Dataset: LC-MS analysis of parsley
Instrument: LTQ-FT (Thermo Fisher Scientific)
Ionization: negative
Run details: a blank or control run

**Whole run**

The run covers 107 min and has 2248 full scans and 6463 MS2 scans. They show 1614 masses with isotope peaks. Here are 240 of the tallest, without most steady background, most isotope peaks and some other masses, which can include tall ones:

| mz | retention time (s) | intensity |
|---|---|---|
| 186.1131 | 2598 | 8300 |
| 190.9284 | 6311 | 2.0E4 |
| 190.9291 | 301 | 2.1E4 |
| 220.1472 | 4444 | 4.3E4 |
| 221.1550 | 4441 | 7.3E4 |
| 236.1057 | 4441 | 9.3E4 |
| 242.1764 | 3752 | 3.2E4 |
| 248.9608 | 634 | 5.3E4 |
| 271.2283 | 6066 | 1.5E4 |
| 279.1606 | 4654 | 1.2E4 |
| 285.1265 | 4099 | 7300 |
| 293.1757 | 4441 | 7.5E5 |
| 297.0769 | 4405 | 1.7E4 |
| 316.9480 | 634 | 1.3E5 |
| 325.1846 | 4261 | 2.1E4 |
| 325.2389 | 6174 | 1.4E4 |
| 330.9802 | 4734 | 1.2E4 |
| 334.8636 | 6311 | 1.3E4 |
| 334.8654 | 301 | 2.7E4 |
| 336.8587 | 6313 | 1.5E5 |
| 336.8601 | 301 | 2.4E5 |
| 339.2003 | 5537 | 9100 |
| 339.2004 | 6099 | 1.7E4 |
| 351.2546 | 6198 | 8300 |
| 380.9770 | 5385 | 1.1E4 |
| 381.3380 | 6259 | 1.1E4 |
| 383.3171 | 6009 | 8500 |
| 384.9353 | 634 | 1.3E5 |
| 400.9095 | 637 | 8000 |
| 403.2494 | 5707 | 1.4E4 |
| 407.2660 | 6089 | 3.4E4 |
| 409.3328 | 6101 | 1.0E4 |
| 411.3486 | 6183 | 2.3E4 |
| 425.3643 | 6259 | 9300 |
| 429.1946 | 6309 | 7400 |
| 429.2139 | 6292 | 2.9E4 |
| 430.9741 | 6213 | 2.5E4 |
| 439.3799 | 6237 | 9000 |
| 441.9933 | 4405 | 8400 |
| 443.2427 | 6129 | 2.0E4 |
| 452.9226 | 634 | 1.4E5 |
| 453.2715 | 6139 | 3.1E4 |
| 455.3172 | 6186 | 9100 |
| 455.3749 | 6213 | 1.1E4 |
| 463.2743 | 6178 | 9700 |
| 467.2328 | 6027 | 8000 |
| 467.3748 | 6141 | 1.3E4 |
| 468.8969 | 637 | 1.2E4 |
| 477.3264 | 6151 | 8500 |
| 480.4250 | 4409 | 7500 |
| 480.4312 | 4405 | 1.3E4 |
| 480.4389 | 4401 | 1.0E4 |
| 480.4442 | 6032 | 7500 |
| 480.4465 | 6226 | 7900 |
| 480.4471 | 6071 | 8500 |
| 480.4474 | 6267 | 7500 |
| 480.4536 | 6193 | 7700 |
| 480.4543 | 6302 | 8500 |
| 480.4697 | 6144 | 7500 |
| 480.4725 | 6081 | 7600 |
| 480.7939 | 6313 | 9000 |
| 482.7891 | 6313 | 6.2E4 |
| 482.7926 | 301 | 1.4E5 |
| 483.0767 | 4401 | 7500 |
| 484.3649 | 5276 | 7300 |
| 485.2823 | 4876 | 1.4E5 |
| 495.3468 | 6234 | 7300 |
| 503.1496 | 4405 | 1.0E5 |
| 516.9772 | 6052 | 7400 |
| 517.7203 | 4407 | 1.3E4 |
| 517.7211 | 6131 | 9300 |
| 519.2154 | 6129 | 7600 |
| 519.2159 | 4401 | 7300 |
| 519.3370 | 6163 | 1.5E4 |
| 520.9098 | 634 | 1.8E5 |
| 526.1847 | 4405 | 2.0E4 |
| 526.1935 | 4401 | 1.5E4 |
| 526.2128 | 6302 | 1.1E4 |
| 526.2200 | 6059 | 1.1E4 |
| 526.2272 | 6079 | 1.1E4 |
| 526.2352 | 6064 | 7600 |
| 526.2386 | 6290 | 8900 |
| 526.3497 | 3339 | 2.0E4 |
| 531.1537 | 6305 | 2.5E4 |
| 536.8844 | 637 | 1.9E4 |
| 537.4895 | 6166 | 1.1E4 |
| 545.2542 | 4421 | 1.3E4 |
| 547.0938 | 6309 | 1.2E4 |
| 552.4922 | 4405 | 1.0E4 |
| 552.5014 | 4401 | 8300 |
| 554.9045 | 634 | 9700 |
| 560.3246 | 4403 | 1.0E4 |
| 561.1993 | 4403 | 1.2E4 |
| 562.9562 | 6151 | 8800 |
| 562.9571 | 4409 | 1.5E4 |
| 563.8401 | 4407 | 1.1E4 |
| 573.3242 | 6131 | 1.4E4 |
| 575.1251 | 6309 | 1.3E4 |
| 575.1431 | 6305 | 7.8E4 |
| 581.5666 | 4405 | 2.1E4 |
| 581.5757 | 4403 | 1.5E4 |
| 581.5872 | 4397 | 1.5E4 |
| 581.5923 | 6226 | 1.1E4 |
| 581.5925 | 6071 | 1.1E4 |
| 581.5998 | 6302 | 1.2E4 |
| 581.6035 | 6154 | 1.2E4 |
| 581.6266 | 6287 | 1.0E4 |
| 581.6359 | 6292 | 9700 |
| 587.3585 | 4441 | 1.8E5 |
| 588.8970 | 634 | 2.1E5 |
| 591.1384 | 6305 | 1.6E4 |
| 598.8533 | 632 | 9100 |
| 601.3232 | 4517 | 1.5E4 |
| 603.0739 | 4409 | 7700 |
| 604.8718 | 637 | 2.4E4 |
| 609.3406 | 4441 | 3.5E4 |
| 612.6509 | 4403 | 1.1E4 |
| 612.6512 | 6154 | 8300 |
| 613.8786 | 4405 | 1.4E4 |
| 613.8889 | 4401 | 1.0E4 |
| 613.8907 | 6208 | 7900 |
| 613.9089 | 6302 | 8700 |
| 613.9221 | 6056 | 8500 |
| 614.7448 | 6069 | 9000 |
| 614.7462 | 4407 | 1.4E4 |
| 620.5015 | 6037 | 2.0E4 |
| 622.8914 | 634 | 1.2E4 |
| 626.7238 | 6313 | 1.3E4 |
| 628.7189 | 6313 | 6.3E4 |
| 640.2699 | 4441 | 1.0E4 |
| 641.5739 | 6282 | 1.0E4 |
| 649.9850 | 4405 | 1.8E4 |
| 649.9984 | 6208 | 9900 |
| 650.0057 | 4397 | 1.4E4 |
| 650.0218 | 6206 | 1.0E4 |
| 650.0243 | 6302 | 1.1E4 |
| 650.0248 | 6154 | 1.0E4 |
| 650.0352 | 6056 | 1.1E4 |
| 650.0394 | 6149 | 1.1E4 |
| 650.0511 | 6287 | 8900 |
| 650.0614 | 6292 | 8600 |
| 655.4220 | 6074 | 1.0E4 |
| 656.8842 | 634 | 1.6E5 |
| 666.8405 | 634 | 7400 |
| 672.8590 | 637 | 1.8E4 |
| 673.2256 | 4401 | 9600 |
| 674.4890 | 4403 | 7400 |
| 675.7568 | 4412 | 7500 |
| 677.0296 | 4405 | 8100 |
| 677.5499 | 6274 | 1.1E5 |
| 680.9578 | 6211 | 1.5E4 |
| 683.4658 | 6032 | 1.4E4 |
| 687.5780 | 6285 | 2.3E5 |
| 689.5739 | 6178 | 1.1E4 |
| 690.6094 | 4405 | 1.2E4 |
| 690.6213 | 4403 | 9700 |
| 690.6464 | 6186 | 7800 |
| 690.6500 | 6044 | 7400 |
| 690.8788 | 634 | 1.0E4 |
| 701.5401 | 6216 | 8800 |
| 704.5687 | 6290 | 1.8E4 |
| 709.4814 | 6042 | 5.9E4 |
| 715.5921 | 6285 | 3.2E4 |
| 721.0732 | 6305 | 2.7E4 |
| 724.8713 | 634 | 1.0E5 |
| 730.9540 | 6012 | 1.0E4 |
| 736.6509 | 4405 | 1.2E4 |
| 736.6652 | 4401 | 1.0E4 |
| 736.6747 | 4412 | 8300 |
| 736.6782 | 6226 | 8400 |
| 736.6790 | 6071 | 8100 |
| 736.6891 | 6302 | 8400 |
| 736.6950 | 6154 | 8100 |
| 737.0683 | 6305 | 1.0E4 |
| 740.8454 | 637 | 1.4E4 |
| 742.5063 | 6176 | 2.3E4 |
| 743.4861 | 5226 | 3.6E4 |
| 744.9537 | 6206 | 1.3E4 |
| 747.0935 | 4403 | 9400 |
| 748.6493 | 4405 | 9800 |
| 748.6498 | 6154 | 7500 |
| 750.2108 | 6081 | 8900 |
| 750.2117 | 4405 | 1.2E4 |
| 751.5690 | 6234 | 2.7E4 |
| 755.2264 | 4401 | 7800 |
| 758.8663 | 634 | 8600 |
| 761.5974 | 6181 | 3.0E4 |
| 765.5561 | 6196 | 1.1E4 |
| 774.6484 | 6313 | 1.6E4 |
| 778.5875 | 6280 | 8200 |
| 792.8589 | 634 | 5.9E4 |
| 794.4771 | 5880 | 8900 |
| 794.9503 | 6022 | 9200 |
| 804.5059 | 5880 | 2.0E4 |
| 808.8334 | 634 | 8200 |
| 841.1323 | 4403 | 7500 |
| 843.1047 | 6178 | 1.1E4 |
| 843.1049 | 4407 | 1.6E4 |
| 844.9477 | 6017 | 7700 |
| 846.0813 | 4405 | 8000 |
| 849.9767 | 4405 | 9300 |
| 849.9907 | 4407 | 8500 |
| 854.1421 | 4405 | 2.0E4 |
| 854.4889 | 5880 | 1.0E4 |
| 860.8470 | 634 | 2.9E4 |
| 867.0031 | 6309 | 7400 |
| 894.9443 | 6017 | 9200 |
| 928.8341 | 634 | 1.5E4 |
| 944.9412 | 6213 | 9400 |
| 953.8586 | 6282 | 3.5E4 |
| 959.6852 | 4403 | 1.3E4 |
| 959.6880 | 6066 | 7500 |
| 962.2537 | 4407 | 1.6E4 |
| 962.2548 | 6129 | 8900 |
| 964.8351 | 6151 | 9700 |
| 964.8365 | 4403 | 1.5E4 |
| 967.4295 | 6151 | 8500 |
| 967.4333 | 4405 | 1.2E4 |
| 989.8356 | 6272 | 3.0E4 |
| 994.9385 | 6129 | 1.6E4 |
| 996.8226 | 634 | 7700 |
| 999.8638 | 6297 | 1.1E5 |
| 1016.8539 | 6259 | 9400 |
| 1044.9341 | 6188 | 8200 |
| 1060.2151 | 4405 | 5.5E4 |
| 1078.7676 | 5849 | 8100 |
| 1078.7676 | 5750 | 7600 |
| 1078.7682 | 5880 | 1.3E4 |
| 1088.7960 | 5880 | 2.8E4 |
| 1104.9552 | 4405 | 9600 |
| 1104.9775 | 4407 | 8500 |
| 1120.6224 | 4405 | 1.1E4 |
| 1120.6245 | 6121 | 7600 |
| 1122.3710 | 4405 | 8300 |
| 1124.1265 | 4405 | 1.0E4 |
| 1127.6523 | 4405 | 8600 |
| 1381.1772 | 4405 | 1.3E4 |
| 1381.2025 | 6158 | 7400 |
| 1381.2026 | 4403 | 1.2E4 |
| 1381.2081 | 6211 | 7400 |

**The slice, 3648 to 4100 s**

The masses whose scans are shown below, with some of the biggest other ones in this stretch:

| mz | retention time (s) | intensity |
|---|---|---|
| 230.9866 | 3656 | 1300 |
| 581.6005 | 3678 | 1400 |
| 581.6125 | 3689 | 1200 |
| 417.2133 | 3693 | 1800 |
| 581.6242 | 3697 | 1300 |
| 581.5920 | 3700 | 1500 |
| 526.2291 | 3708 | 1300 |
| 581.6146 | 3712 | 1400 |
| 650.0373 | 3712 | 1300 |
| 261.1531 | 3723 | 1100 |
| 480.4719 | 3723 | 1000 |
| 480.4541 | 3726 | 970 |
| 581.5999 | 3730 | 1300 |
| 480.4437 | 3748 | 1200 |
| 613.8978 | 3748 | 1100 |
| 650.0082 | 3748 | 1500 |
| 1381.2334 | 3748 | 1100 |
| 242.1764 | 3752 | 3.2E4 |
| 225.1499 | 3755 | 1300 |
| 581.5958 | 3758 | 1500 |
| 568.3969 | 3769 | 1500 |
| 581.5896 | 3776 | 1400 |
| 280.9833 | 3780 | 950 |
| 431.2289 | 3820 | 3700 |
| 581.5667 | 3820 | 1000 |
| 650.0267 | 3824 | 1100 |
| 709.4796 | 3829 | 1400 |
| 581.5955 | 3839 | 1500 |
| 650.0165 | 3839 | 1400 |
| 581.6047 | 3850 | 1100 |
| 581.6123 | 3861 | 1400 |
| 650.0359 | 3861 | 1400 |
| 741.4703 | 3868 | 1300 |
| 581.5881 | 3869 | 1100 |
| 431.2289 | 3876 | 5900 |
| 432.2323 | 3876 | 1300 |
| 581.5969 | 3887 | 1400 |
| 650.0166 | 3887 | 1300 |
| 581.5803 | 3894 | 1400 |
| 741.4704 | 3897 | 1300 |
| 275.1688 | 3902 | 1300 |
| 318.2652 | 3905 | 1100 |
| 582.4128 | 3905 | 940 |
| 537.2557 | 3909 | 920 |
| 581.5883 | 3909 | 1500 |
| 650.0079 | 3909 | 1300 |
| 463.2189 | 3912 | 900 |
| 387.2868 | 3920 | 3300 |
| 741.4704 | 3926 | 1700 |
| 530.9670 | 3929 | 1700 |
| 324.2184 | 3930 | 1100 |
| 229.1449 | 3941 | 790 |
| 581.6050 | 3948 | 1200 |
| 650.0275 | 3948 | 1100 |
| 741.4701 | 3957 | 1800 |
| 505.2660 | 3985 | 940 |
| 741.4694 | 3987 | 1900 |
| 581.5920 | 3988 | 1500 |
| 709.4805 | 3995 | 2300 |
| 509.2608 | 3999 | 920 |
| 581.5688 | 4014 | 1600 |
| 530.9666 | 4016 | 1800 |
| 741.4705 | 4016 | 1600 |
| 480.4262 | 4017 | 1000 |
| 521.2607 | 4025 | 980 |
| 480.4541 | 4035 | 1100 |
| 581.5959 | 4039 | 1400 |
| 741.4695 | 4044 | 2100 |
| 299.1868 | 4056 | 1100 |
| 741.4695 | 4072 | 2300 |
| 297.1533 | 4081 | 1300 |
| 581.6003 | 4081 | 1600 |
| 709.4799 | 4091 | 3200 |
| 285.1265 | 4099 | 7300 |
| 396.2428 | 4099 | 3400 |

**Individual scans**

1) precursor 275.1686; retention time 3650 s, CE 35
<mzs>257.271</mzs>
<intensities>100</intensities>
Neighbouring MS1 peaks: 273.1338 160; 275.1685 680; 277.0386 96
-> Tentative composition C14H27O3S-. This scan alone may not settle the call. Some main peaks are unassigned, so the spectrum may be mixed.

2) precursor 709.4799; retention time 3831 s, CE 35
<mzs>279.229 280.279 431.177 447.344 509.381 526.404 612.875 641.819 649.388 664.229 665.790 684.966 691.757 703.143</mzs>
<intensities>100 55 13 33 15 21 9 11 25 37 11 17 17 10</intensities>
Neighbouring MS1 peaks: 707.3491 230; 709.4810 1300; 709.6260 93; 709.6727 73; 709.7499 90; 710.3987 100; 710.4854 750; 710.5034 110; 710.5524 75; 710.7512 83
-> Tentative composition C40H70O8P-. Some main peaks are unassigned, so the spectrum may be mixed.

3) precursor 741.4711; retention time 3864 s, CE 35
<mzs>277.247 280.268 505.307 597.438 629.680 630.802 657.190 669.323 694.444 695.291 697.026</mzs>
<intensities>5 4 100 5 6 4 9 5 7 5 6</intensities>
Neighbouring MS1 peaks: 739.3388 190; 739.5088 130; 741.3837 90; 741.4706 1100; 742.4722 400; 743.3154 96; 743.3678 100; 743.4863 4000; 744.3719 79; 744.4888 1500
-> Tentative composition C40H70O10P-.

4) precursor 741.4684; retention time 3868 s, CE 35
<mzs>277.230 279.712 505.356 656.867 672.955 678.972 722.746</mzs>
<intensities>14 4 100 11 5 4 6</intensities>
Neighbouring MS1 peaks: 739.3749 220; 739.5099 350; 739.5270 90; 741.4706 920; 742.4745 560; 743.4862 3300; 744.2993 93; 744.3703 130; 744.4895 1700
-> Tentative formulas, best first: C42H65N2O9-, score 0.12.

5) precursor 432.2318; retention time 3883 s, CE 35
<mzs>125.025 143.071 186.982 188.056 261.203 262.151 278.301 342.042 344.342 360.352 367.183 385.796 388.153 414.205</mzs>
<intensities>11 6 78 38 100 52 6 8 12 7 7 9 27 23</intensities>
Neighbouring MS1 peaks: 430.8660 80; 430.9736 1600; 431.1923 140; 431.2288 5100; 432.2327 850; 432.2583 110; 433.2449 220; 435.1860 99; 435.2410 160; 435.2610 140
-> Unassigned.

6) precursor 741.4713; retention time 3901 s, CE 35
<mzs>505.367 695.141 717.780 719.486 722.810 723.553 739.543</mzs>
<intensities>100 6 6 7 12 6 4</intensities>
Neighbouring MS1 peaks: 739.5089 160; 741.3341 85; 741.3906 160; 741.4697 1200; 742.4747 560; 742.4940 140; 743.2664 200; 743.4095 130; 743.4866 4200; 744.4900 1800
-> Tentative formulas, best first: C40H70O10P-, score 0.33.

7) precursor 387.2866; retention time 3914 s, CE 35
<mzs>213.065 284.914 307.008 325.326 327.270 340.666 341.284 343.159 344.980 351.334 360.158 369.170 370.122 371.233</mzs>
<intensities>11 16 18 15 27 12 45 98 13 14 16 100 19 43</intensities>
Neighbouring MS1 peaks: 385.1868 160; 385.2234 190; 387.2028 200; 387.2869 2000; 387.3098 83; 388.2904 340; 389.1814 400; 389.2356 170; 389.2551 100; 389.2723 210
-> Tentative composition C20H39N2O5-. Some main peaks are unassigned, so the spectrum may be mixed.

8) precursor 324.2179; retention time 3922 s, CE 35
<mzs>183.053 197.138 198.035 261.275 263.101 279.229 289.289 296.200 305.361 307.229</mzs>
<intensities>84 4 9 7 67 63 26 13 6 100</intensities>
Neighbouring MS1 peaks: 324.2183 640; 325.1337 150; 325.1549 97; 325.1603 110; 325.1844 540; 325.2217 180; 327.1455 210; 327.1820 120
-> Tentative composition C18H30NO4-. Some main peaks are unassigned, so the spectrum may be mixed.

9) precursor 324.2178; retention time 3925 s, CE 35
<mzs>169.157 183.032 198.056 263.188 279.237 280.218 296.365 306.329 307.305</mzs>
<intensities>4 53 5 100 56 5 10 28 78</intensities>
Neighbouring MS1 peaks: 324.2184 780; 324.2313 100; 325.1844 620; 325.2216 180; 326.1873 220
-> Tentative composition C18H30NO4-. Some main peaks are unassigned, so the spectrum may be mixed.

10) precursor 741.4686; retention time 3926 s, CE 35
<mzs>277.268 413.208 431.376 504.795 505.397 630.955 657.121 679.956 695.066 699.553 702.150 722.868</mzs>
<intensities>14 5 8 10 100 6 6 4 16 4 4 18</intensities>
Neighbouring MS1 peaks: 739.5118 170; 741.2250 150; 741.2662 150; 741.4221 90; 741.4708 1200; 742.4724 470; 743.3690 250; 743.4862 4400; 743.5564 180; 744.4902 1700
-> Tentative formulas, best first: C42H65N2O9-, score 0.15.

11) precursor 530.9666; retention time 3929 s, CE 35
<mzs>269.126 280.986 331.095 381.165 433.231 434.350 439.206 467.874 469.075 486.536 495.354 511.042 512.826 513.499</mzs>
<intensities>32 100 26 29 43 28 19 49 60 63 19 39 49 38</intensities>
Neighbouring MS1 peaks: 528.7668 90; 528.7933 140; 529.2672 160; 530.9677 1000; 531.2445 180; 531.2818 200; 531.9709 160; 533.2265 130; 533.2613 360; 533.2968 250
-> Tentative composition C14H12O20P-. Some main peaks are unassigned, so the spectrum may be mixed.

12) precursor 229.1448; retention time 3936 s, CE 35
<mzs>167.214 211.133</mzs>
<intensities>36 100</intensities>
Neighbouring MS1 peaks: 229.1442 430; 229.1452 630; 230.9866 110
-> Ion C12H21O4-, likely [M-H]- of C12H22O4; structure open.

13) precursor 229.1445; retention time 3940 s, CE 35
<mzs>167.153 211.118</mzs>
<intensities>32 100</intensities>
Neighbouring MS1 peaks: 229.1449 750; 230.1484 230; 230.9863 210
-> Tentative composition C12H21O4-. Some main peaks are unassigned, so the spectrum may be mixed.

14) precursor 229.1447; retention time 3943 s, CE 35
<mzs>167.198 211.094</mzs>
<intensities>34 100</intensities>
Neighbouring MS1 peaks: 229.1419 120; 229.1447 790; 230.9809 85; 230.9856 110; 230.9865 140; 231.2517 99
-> Tentative composition C12H21O4-. Some main peaks are unassigned, so the spectrum may be mixed.

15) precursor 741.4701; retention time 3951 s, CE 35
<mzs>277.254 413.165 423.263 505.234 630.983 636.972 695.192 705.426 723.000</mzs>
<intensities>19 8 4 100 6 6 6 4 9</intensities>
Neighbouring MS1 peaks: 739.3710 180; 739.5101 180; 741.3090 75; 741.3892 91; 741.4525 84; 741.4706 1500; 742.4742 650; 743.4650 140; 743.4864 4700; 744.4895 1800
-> Tentative formulas, best first: C42H65N2O9-, score 0.15.

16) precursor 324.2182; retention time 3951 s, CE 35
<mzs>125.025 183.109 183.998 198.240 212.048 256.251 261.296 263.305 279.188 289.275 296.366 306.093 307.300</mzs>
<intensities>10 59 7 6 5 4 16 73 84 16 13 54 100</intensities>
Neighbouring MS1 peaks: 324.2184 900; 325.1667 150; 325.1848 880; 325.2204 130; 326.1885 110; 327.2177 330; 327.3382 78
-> Tentative composition C18H30NO4-. Some main peaks are unassigned, so the spectrum may be mixed.

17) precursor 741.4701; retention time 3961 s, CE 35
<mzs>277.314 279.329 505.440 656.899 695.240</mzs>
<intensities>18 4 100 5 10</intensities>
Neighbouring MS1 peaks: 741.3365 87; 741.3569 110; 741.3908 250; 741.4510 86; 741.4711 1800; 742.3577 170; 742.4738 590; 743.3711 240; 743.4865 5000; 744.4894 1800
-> Tentative formulas, best first: C42H65N2O9-, score 0.15.

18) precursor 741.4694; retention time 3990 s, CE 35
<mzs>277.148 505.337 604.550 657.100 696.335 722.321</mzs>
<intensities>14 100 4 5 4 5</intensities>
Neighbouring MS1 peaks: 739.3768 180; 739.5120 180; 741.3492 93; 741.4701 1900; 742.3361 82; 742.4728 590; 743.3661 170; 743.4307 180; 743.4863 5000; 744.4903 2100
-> Tentative formulas, best first: C42H65N2O9-, score 0.17.

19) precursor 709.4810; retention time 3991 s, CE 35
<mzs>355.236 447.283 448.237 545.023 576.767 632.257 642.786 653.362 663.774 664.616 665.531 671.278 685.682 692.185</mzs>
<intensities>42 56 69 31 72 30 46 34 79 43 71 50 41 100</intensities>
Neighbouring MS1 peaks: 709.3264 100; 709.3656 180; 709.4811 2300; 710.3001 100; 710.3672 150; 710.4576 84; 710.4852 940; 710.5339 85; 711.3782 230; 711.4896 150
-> Tentative composition C40H70O8P-. This scan alone may not settle the call. Some main peaks are unassigned, so the spectrum may be mixed.

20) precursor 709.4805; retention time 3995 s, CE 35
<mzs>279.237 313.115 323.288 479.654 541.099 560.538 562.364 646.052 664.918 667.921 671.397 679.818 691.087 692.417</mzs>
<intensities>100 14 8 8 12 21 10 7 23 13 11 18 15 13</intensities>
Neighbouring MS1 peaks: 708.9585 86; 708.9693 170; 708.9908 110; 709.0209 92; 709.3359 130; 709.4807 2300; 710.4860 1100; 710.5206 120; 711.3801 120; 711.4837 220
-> Tentative composition C40H70O8P-. Some main peaks are unassigned, so the spectrum may be mixed.

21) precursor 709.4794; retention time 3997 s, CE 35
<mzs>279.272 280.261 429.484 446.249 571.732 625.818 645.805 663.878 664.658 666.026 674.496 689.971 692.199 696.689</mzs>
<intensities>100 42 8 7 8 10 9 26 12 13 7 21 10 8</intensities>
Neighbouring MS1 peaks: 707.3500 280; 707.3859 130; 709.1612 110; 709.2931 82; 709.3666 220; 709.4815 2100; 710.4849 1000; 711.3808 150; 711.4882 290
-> Tentative composition C40H70O8P-. This scan alone may not settle the call.

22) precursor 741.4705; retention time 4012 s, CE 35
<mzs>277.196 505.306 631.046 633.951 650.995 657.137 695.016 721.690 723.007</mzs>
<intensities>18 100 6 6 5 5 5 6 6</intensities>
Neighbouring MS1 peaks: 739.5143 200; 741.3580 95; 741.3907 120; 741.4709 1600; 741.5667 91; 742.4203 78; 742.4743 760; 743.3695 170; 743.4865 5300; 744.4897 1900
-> Tentative composition C40H70O10P-.

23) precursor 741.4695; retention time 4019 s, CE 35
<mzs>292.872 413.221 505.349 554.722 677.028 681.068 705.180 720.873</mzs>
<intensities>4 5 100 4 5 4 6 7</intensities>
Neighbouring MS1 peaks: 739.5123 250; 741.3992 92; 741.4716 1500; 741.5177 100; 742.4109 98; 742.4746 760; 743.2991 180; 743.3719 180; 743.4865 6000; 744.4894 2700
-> Tentative formulas, best first: C42H65N2O9-, score 0.11.

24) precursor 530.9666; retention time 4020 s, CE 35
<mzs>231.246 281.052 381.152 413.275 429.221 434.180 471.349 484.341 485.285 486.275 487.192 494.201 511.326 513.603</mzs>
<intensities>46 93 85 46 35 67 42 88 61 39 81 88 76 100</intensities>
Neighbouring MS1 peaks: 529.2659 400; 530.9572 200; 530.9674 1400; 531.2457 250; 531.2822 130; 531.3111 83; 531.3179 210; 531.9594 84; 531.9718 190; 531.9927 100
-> Tentative composition C14H12O20P-. Some main peaks are unassigned, so the spectrum may be mixed.

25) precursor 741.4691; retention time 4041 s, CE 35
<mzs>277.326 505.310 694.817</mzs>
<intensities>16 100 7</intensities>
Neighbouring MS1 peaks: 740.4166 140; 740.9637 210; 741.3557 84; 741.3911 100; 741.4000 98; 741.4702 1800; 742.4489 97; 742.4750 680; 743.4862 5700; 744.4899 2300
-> Tentative formulas, best first: C40H70O10P-, score 0.30.

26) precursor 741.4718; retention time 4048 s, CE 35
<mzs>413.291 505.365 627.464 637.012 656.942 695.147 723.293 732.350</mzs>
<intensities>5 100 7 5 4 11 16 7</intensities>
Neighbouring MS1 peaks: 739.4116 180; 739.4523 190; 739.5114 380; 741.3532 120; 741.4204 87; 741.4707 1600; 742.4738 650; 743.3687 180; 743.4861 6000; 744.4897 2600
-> Tentative composition C40H70O10P-. (p = 0.57).
Peak formulas, by exact mass: 627.464 = C39H63O6- | 505.365 = C27H54O6P- | 413.291 = C23H41O6-

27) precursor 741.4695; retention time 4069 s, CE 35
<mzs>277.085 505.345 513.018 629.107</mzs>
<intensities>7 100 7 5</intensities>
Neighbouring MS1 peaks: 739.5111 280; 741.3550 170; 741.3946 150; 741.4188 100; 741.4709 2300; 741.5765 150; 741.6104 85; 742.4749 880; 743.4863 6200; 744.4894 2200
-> Tentative formulas, best first: C40H70O10P-, score 0.56. If right, neutral C40H71O10P, [M-H]-. Assuming C40H70O10P-: assigned ions: 505.345 C30H50O4P-, 277.085 C11H18O6P-.

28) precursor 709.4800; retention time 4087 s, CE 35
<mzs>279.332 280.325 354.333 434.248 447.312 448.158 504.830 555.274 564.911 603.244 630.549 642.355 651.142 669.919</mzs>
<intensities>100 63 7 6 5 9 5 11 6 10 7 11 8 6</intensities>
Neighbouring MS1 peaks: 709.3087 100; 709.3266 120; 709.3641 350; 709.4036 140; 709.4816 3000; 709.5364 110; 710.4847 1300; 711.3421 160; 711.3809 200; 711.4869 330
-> Tentative composition C40H70O8P-. This scan alone may not settle the call. Some main peaks are unassigned, so the spectrum may be mixed.

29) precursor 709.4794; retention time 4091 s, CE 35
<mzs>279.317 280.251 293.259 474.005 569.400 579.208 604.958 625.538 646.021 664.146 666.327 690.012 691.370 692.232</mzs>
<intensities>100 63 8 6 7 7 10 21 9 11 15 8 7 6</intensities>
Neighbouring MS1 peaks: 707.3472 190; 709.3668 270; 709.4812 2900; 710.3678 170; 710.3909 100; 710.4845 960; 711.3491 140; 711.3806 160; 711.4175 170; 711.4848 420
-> Tentative composition C40H70O8P-. This scan alone may not settle the call. Some main peaks are unassigned, so the spectrum may be mixed.

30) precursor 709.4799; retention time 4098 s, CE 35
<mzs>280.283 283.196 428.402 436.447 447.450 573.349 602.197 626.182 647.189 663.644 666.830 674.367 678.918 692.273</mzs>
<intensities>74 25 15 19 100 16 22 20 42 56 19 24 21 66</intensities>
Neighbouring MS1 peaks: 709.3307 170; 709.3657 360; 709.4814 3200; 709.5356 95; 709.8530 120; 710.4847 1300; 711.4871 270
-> Tentative composition C40H70O8P-. This scan alone may not settle the call. Some main peaks are unassigned, so the spectrum may be mixed.

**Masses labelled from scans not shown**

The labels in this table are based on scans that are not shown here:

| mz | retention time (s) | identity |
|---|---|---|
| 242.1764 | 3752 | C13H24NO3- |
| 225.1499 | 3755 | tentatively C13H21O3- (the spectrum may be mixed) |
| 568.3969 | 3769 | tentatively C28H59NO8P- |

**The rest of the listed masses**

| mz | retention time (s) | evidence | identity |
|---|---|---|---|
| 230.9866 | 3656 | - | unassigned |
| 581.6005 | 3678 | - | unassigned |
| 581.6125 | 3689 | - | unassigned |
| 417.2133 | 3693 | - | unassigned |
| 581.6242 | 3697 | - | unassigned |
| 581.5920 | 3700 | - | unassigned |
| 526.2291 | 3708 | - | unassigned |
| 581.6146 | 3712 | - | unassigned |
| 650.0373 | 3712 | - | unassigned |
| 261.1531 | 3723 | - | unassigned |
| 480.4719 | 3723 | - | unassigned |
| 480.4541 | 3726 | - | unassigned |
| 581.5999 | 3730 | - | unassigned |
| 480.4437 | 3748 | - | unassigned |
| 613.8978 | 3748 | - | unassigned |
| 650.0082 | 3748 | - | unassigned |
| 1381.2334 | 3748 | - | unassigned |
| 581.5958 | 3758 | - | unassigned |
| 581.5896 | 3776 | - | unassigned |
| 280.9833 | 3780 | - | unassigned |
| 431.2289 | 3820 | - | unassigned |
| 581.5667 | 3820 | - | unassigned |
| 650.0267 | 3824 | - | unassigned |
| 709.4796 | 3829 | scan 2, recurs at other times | tentatively C40H70O8P- (the spectrum may be mixed) (perhaps background, or a peak's tail) |
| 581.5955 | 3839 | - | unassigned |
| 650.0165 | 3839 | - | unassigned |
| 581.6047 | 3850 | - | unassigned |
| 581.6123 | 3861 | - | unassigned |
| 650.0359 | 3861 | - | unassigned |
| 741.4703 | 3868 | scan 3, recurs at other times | tentatively C40H70O10P- (perhaps background, or a peak's tail) |
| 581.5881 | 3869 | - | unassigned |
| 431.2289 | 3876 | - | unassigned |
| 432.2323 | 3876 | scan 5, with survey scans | probably an isotope peak of 431.2289 |
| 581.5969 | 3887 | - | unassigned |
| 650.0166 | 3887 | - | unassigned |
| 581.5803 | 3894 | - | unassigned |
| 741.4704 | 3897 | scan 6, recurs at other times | unassigned (perhaps background, or a peak's tail) |
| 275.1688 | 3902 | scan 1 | tentatively C14H27O3S- (the spectrum may be mixed) |
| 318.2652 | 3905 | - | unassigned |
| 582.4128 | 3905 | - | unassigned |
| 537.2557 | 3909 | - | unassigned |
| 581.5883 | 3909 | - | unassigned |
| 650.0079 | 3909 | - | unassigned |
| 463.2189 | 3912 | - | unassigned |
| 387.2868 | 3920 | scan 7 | tentatively C20H39N2O5- (the spectrum may be mixed) |
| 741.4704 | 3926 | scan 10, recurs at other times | unassigned (perhaps background, or a peak's tail) |
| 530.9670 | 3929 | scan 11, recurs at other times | tentatively C14H12O20P- (the spectrum may be mixed) (perhaps background, or a peak's tail) |
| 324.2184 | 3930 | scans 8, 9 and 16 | tentatively C18H30NO4- (the spectrum may be mixed) |
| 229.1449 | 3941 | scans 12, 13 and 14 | probably C12H22O4 [M-H]- |
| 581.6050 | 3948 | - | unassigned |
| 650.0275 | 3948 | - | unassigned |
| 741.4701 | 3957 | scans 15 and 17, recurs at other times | unassigned (perhaps background, or a peak's tail) |
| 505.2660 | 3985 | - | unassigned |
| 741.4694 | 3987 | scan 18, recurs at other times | unassigned (perhaps background, or a peak's tail) |
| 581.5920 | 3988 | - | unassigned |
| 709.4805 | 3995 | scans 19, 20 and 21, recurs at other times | tentatively C40H70O8P- (the spectrum may be mixed) (perhaps background, or a peak's tail) |
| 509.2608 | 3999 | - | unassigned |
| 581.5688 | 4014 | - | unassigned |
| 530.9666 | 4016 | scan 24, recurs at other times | tentatively C14H12O20P- (the spectrum may be mixed) (perhaps background, or a peak's tail) |
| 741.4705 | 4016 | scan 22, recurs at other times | tentatively C40H70O10P- (perhaps background, or a peak's tail) |
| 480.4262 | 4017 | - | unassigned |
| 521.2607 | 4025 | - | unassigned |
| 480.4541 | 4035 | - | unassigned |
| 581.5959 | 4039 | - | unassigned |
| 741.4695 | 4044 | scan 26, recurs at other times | tentatively C40H70O10P- (perhaps background, or a peak's tail) |
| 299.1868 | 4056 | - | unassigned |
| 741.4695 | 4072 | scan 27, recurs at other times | unassigned (perhaps background, or a peak's tail) |
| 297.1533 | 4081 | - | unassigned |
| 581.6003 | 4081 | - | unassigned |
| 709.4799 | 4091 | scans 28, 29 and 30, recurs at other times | tentatively C40H70O8P- (the spectrum may be mixed) (perhaps background, or a peak's tail) |
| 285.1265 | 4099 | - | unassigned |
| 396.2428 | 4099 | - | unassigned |